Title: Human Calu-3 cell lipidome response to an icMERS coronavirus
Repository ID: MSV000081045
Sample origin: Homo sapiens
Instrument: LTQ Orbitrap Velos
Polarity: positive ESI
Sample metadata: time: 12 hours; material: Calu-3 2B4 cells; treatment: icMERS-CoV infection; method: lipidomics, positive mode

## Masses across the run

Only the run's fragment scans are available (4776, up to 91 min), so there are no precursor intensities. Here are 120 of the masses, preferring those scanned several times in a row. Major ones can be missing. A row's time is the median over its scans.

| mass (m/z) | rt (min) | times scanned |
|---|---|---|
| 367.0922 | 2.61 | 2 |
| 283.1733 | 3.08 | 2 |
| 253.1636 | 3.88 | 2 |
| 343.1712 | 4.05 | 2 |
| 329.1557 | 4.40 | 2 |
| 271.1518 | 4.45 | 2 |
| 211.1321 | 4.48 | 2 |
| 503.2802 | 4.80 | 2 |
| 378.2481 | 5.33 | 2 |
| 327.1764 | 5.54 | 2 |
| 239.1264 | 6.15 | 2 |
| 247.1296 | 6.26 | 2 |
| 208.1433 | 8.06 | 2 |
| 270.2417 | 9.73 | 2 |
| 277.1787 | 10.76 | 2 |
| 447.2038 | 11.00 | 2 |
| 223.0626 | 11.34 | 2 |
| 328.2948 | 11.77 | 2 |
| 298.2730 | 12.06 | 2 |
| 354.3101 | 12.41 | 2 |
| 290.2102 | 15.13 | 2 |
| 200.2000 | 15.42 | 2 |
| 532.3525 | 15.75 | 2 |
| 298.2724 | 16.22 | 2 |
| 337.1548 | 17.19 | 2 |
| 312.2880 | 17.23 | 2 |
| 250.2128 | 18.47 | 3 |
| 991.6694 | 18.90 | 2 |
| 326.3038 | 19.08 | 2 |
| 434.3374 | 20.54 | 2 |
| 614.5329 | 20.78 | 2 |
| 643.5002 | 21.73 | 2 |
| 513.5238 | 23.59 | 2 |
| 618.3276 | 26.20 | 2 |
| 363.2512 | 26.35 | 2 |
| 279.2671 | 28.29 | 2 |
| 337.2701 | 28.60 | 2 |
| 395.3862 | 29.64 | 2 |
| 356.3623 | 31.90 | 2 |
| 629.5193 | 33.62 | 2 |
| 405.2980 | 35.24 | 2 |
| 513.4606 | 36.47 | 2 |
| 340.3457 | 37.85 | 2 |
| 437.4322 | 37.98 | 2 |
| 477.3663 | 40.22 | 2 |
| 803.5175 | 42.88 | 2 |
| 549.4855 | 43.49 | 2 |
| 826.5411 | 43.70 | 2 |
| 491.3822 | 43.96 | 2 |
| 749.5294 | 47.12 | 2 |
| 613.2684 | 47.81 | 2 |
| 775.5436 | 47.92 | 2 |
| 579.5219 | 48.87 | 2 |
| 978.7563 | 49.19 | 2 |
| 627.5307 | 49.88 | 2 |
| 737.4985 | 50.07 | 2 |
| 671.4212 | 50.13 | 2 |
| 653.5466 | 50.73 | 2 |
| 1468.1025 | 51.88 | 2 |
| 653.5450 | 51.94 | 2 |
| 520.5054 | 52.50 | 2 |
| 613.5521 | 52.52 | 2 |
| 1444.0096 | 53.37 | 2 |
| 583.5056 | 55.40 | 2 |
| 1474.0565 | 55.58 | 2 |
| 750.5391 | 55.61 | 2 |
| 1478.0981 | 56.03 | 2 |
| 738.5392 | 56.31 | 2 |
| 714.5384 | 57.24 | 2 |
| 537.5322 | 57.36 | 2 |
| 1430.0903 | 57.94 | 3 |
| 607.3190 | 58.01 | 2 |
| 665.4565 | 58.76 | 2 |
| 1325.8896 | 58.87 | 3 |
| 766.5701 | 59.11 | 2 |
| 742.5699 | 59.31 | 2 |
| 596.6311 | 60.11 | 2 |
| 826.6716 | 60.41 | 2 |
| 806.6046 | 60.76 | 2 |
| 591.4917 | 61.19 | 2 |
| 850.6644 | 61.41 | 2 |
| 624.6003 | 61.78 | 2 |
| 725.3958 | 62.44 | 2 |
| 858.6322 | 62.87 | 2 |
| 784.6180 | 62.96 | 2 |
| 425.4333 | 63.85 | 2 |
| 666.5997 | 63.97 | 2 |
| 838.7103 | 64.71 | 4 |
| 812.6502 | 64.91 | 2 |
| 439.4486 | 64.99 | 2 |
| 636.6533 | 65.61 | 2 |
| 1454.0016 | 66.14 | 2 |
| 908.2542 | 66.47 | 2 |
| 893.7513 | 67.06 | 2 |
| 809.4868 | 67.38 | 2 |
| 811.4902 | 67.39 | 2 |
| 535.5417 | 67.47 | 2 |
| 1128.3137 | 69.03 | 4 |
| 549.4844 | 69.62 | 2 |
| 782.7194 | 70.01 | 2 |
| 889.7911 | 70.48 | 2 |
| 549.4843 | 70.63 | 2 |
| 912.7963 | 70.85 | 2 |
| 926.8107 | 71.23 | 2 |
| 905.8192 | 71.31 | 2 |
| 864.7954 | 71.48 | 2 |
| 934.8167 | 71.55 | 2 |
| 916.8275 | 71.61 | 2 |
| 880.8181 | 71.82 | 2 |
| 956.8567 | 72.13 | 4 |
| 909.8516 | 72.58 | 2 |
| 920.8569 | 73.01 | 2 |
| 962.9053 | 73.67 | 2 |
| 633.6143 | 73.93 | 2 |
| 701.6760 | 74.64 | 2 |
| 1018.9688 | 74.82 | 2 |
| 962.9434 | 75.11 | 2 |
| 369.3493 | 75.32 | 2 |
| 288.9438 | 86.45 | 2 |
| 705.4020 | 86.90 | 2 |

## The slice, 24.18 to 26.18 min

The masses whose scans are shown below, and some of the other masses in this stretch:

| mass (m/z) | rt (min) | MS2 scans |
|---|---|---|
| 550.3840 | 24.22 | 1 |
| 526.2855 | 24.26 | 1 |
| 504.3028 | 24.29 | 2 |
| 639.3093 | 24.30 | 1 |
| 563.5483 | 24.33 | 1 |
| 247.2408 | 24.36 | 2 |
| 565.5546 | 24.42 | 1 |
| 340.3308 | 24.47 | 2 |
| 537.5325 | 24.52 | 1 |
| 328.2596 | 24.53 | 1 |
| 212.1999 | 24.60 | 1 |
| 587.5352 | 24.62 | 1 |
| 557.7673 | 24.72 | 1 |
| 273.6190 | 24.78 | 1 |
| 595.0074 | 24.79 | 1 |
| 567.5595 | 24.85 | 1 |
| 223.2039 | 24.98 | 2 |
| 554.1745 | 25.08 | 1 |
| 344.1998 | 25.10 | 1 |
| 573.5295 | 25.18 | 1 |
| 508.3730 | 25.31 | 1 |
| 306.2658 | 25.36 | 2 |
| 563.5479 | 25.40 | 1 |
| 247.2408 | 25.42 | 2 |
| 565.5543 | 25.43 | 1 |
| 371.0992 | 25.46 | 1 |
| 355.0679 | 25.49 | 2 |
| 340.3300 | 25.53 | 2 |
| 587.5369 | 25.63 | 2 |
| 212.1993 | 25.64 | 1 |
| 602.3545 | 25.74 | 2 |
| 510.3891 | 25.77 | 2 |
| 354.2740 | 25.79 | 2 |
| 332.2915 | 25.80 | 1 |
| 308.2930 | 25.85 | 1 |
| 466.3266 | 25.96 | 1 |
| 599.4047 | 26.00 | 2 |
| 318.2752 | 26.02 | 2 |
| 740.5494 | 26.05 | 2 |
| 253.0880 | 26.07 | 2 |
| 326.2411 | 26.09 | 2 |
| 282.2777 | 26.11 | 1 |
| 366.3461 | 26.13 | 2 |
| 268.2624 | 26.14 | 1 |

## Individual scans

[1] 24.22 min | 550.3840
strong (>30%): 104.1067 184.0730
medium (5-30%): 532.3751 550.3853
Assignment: Level 3: LPC 20:1 | C28H56NO7P | [M+H]+.
Peak assignments: 550.3853 = C28H57NO7P+ (precursor); 532.3751 = C28H55NO6P+ loss of H2O; 184.0730 = C5H15NO4P+; 104.1067 = C5H14NO+

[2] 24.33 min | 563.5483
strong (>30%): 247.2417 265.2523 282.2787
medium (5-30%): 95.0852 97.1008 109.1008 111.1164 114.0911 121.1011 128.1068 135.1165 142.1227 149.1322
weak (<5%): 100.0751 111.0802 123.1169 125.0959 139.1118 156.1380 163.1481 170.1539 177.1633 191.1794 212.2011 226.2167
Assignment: Ion formula C36H71N2O2+; adduct and structure open.
Peak assignments: 282.2787 = C18H36NO+; 265.2523 = C18H33O+; 247.2417 = C18H31+; 191.1794 = C14H23+; 177.1633 = C13H21+; 163.1481 = C12H19+; 149.1322 = C11H17+; 142.1227 = C8H16NO+; 135.1165 = C10H15+; 128.1068 = C7H14NO+; 125.0959 = C8H13O+; 123.1169 = C9H15+; 121.1011 = C9H13+; 114.0911 = C6H12NO+; 111.1164 = C8H15+; 111.0802 = C7H11O+; 109.1008 = C8H13+; 100.0751 = C5H10NO+; 97.1008 = C7H13+; 95.0852 = C7H11+

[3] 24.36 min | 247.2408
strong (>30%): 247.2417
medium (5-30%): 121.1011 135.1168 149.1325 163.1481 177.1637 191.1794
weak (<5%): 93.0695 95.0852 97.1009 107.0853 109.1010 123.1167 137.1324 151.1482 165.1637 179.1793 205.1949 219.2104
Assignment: Ion formula C18H31+; adduct and structure open.
Peak assignments: 247.2417 = C18H31+ (precursor); 205.1949 = C15H25+ loss of C3H6; 191.1794 = C14H23+ loss of C4H8; 179.1793 = C13H23+ loss of C5H8; 177.1637 = C13H21+ loss of C5H10; 165.1637 = C12H21+ loss of C6H10; 163.1481 = C12H19+ loss of C6H12; 151.1482 = C11H19+ loss of C7H12; 149.1325 = C11H17+ loss of C7H14; 137.1324 = C10H17+; 135.1168 = C10H15+; 123.1167 = C9H15+; 121.1011 = C9H13+; 109.1010 = C8H13+; 107.0853 = C8H11+; 97.1009 = C7H13+; 95.0852 = C7H11+; 93.0695 = C7H9+

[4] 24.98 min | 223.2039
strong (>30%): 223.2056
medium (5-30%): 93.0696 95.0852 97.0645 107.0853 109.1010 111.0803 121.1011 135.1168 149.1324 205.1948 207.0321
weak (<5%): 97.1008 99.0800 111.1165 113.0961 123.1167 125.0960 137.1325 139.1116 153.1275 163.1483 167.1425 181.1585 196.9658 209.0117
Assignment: C15H27O+; most likely C15H26O as [M+H]+. No structure assigned.
Peak assignments: 223.2056 = C15H27O+ (precursor); 205.1948 = C15H25+ loss of H2O; 167.1425 = C11H19O+ loss of C4H8; 163.1483 = C12H19+ loss of C3H8O; 153.1275 = C10H17O+ loss of C5H10; 149.1324 = C11H17+ loss of C4H10O; 139.1116 = C9H15O+ loss of C6H12; 137.1325 = C10H17+ loss of C5H10O; 135.1168 = C10H15+ loss of C5H12O; 125.0960 = C8H13O+ loss of C7H14; 123.1167 = C9H15+; 121.1011 = C9H13+; 113.0961 = C7H13O+; 111.1165 = C8H15+; 111.0803 = C7H11O+; 109.1010 = C8H13+; 107.0853 = C8H11+; 97.1008 = C7H13+; 97.0645 = C6H9O+; 95.0852 = C7H11+; 93.0696 = C7H9+

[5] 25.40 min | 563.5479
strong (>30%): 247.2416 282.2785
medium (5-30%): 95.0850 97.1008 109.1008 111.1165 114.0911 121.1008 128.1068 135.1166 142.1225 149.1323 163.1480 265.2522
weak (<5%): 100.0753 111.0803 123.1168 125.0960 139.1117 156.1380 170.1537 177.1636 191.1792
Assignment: Ion formula C36H71N2O2+; adduct and structure open. Likely class: Fatty Acyls.
Peak assignments: 282.2785 = C18H36NO+; 265.2522 = C18H33O+; 247.2416 = C18H31+; 163.1480 = C12H19+; 156.1380 = C9H18NO+; 149.1323 = C11H17+; 142.1225 = C8H16NO+; 135.1166 = C10H15+; 128.1068 = C7H14NO+; 121.1008 = C9H13+; 114.0911 = C6H12NO+; 111.1165 = C8H15+; 109.1008 = C8H13+; 100.0753 = C5H10NO+; 97.1008 = C7H13+; 95.0850 = C7H11+

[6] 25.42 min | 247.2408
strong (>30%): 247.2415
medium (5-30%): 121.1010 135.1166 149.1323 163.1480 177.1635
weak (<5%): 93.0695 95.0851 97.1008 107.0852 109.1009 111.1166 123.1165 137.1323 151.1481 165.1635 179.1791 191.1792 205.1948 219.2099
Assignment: Ion formula C18H31+; adduct and structure open.
Peak assignments: 247.2415 = C18H31+ (precursor); 205.1948 = C15H25+ loss of C3H6; 191.1792 = C14H23+ loss of C4H8; 179.1791 = C13H23+ loss of C5H8; 177.1635 = C13H21+ loss of C5H10; 165.1635 = C12H21+ loss of C6H10; 163.1480 = C12H19+ loss of C6H12; 151.1481 = C11H19+ loss of C7H12; 149.1323 = C11H17+ loss of C7H14; 137.1323 = C10H17+; 135.1166 = C10H15+; 123.1165 = C9H15+; 121.1010 = C9H13+; 109.1009 = C8H13+; 107.0852 = C8H11+; 97.1008 = C7H13+; 95.0851 = C7H11+; 93.0695 = C7H9+

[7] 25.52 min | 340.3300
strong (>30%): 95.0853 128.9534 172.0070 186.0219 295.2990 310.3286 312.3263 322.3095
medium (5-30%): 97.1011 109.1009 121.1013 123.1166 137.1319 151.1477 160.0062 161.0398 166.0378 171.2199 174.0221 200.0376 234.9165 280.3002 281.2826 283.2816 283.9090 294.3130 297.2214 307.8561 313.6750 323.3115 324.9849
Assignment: By mass alone: 151.1477 C11H19+, 137.1319 C10H17+, 123.1166 C9H15+, 121.1013 C9H13+, 109.1009 C8H13+, 97.1011 C7H13+, 95.0853 C7H11+.

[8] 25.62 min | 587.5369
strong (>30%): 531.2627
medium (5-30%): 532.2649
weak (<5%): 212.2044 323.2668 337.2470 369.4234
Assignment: Ion formula probably C39H71O3+. Another ion of the same compound would help confirm this.

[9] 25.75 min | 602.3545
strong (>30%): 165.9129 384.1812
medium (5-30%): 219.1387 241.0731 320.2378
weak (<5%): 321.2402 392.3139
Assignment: [M+Na]+ of C34H49N3O5, probably Cn1c(=O)n(Cc2cc(C(C)(C)C)c(O)c(C(C)(C)C)c2)c(=O)n(Cc2cc(C(C)(C)C)c(O)c(C(C)(C)C)c2)c1=O. This scan alone may not settle the call.
Possible structures for C34H49N3O5 [M+Na]+ (probability): 0.73 Cn1c(=O)n(Cc2cc(C(C)(C)C)c(O)c(C(C)(C)C)c2)c(=O)n(Cc2cc(C(C)(C)C)c(O)c(C(C)(C)C)c2)c1=O; 0.27 other
Peak assignments: 384.1812 = C22H26NO5+; 321.2402 = C18H34NaO3+; 320.2378 = C23H30N+; 241.0731 = C15H10N2Na+; 219.1387 = C14H19O2+

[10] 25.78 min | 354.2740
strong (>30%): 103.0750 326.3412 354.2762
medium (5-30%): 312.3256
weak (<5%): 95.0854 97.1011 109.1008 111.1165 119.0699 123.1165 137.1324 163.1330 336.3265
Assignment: Ion formula probably C22H37NNaO+. Another ion of the same compound would help confirm this.

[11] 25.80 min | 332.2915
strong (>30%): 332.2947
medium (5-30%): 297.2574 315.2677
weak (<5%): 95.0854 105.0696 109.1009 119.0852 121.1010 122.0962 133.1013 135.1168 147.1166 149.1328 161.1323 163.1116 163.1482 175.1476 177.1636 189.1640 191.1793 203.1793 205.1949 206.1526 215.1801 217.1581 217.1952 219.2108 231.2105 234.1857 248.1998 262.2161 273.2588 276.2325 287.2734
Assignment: A weak lead: FA 22:4 amide, C22H37NO, [M+H]+.
Peak assignments: 332.2947 = C22H38NO+ (precursor); 315.2677 = C22H35O+ loss of NH3; 297.2574 = C22H33+ loss of H2O + NH3; 287.2734 = C21H35+ loss of CH3NO; 262.2161 = C17H28NO+ loss of C5H10; 248.1998 = C16H26NO+ loss of C6H12; 231.2105 = C17H27+; 219.2108 = C16H27+; 217.1952 = C16H25+; 205.1949 = C15H25+; 203.1793 = C15H23+; 191.1793 = C14H23+; 189.1640 = C14H21+; 177.1636 = C13H21+; 175.1476 = C13H19+; 163.1482 = C12H19+; 135.1168 = C10H15+; 133.1013 = C10H13+; 122.0962 = C8H12N+; 121.1010 = C9H13+; 109.1009 = C8H13+; 105.0696 = C8H9+; 95.0854 = C7H11+

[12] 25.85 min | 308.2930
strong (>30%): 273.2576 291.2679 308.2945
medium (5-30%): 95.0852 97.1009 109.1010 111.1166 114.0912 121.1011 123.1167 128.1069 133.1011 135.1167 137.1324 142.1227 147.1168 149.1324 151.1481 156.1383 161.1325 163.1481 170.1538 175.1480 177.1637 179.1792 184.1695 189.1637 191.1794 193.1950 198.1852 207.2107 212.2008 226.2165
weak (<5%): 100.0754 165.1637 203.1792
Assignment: Ion formula C20H38NO+; adduct and structure open.
Peak assignments: 308.2945 = C20H38NO+ (precursor); 291.2679 = C20H35O+ loss of NH3; 273.2576 = C20H33+ loss of H2O + NH3; 226.2165 = C14H28NO+ loss of C6H10; 212.2008 = C13H26NO+ loss of C7H12; 207.2107 = C15H27+; 198.1852 = C12H24NO+; 193.1950 = C14H25+; 191.1794 = C14H23+; 184.1695 = C11H22NO+; 179.1792 = C13H23+; 177.1637 = C13H21+; 170.1538 = C10H20NO+; 165.1637 = C12H21+; 163.1481 = C12H19+; 161.1325 = C12H17+; 156.1383 = C9H18NO+; 151.1481 = C11H19+; 149.1324 = C11H17+; 147.1168 = C11H15+; 142.1227 = C8H16NO+; 137.1324 = C10H17+; 135.1167 = C10H15+; 133.1011 = C10H13+; 128.1069 = C7H14NO+; 123.1167 = C9H15+; 121.1011 = C9H13+; 114.0912 = C6H12NO+; 111.1166 = C8H15+; 109.1010 = C8H13+; 100.0754 = C5H10NO+; 97.1009 = C7H13+; 95.0852 = C7H11+

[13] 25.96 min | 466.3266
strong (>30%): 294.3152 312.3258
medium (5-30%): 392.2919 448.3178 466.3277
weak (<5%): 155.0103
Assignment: C23H49NO6P+; most likely C23H48NO6P as [M+H]+. No structure assigned. Likely class: Glycerophospholipids.
Peak assignments: 466.3277 = C23H49NO6P+ (precursor); 448.3178 = C23H47NO5P+ loss of H2O; 392.2919 = C20H43NO4P+ loss of C3H6O2; 312.3258 = C20H42NO+; 294.3152 = C20H40N+

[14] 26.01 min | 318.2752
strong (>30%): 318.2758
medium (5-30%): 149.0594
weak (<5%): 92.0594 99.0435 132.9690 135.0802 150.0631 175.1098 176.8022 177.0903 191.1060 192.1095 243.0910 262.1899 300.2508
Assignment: Ion formula C19H37NNaO+; adduct and structure open. Another ion of the same compound would help confirm this.

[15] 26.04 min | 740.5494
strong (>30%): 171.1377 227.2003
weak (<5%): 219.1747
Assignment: Likely CCCCCCCCCCCC(=O)OCCOCCOCCOCCOCCOCCOCCOCCOCCOC(=O)CCCCCCC or a close isomer (C38H74O12, [M+NH4]+).
Peak assignments: 227.2003 = C14H27O2+; 171.1377 = C10H19O2+

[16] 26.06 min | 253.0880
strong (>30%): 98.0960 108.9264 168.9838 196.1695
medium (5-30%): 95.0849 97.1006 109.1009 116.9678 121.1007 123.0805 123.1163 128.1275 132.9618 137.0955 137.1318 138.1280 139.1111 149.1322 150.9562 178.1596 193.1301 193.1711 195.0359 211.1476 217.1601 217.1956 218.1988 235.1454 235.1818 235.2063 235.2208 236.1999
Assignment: By mass alone: 149.1322 C11H17+, 123.1163 C9H15+, 123.0805 C8H11O+, 121.1007 C9H13+, 109.1009 C8H13+, 97.1006 C7H13+, 95.0849 C7H11+.

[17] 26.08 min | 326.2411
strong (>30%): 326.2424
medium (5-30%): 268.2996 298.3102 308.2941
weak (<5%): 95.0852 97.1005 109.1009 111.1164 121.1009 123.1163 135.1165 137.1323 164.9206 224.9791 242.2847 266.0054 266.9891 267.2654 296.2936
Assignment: By mass alone: 123.1163 C9H15+, 109.1009 C8H13+, 97.1005 C7H13+, 95.0852 C7H11+.

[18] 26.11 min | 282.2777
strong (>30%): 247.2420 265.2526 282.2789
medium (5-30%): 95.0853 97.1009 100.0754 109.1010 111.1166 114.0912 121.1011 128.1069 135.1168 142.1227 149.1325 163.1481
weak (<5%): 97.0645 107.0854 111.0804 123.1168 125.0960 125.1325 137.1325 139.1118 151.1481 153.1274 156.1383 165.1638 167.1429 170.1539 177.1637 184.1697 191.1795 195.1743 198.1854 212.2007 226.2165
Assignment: Ion formula C18H36NO+; adduct and structure open.
Peak assignments: 282.2789 = C18H36NO+ (precursor); 265.2526 = C18H33O+ loss of NH3; 247.2420 = C18H31+ loss of H2O + NH3; 226.2165 = C14H28NO+ loss of C4H8; 212.2007 = C13H26NO+ loss of C5H10; 198.1854 = C12H24NO+ loss of C6H12; 195.1743 = C13H23O+ loss of C5H13N; 184.1697 = C11H22NO+ loss of C7H14; 170.1539 = C10H20NO+; 167.1429 = C11H19O+; 165.1638 = C12H21+; 156.1383 = C9H18NO+; 153.1274 = C10H17O+; 151.1481 = C11H19+; 149.1325 = C11H17+; 142.1227 = C8H16NO+; 139.1118 = C9H15O+; 137.1325 = C10H17+; 135.1168 = C10H15+; 128.1069 = C7H14NO+; 125.1325 = C9H17+; 125.0960 = C8H13O+; 123.1168 = C9H15+; 121.1011 = C9H13+; 114.0912 = C6H12NO+; 111.1166 = C8H15+; 111.0804 = C7H11O+; 109.1010 = C8H13+; 107.0854 = C8H11+; 100.0754 = C5H10NO+; 97.1009 = C7H13+; 97.0645 = C6H9O+; 95.0853 = C7H11+

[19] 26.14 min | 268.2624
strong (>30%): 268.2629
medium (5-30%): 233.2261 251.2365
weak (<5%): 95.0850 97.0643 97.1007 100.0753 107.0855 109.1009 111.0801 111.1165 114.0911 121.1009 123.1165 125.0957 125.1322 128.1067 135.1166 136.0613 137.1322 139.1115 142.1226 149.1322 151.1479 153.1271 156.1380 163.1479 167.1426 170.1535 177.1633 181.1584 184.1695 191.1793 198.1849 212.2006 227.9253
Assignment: Ion formula C17H34NO+; adduct and structure open.
Peak assignments: 268.2629 = C17H34NO+ (precursor); 251.2365 = C17H31O+ loss of NH3; 233.2261 = C17H29+ loss of H2O + NH3; 212.2006 = C13H26NO+ loss of C4H8; 198.1849 = C12H24NO+ loss of C5H10; 191.1793 = C14H23+; 184.1695 = C11H22NO+ loss of C6H12; 181.1584 = C12H21O+ loss of C5H13N; 170.1535 = C10H20NO+ loss of C7H14; 167.1426 = C11H19O+; 156.1380 = C9H18NO+; 153.1271 = C10H17O+; 151.1479 = C11H19+; 142.1226 = C8H16NO+; 139.1115 = C9H15O+; 137.1322 = C10H17+; 135.1166 = C10H15+; 128.1067 = C7H14NO+; 125.0957 = C8H13O+; 123.1165 = C9H15+; 121.1009 = C9H13+; 114.0911 = C6H12NO+; 111.1165 = C8H15+; 111.0801 = C7H11O+; 109.1009 = C8H13+; 107.0855 = C8H11+; 100.0753 = C5H10NO+; 97.1007 = C7H13+; 97.0643 = C6H9O+; 95.0850 = C7H11+

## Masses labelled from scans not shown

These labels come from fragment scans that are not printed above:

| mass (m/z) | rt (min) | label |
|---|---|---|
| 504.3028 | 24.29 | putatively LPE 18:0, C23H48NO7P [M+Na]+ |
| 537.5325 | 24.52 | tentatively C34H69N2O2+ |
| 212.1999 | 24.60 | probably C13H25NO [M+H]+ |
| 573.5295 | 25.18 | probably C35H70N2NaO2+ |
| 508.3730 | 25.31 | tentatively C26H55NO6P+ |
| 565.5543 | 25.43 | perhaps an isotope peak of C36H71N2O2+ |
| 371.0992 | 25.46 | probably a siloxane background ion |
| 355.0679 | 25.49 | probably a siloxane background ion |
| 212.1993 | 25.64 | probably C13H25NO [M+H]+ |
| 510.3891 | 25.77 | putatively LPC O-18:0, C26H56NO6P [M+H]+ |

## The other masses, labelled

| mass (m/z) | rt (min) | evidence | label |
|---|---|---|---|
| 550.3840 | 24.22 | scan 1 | LPC 20:1, C28H56NO7P [M+H]+ |
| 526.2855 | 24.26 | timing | probably [M+2Na-H]+ of the molecule that gives 504.3028 (putatively LPE 18:0) |
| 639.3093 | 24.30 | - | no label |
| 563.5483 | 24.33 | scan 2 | C36H71N2O2+ |
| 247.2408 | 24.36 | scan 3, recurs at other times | C18H31+ (perhaps background, or a peak's tail) |
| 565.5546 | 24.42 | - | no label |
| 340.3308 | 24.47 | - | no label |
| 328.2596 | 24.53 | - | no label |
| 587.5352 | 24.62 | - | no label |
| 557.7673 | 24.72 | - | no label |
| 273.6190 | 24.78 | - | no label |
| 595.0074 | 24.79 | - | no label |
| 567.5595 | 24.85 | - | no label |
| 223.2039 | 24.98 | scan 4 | probably C15H26O [M+H]+ |
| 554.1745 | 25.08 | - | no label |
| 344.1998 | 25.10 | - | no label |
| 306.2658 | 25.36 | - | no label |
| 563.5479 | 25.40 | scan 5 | C36H71N2O2+ |
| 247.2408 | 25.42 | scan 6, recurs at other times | C18H31+ (perhaps background, or a peak's tail) |
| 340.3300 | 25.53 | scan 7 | no label |
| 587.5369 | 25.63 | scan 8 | tentatively C39H71O3+ |
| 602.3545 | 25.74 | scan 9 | likely Cn1c(=O)n(Cc2cc(C(C)(C)C)c(O)c(C(C)(C)C)c2)c(=O)n(Cc2cc(C(C)(C)C)c(O)c(C(C)(C)C)c2)c1=O, C34H49N3O5 [M+Na]+, usually a lab contaminant |
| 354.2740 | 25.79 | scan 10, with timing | probably [M+Na]+ of the molecule that gives 332.2915 (tentatively FA 22:4 amide) |
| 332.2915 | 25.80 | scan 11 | tentatively FA 22:4 amide, C22H37NO [M+H]+ |
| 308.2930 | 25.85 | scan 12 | C20H38NO+ |
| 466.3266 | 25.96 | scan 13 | probably C23H48NO6P [M+H]+ |
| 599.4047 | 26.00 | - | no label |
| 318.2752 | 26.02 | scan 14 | probably C19H37NNaO+ |
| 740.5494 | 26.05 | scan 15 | likely CCCCCCCCCCCC(=O)OCCOCCOCCOCCOCCOCCOCCOCCOCCOC(=O)CCCCCCC or an isomer, C38H74O12 [M+NH4]+, usually a lab contaminant |
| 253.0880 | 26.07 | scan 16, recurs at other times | no label (perhaps background, or a peak's tail) |
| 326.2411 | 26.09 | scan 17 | no label |
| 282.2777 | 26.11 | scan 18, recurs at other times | C18H36NO+ (perhaps background, or a peak's tail) |
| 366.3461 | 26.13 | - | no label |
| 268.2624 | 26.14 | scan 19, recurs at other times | C17H34NO+ (perhaps background, or a peak's tail) |

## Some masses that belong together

- At 24.29 min, 2 masses probably come from one molecule, putatively LPE 18:0 (C23H48NO7P): 504.3028 [M+Na]+ and 526.2855 [M+2Na-H]+.
- At 25.80 min, 2 masses probably come from one molecule, tentatively FA 22:4 amide (C22H37NO): 332.2915 [M+H]+ and 354.2740 [M+Na]+.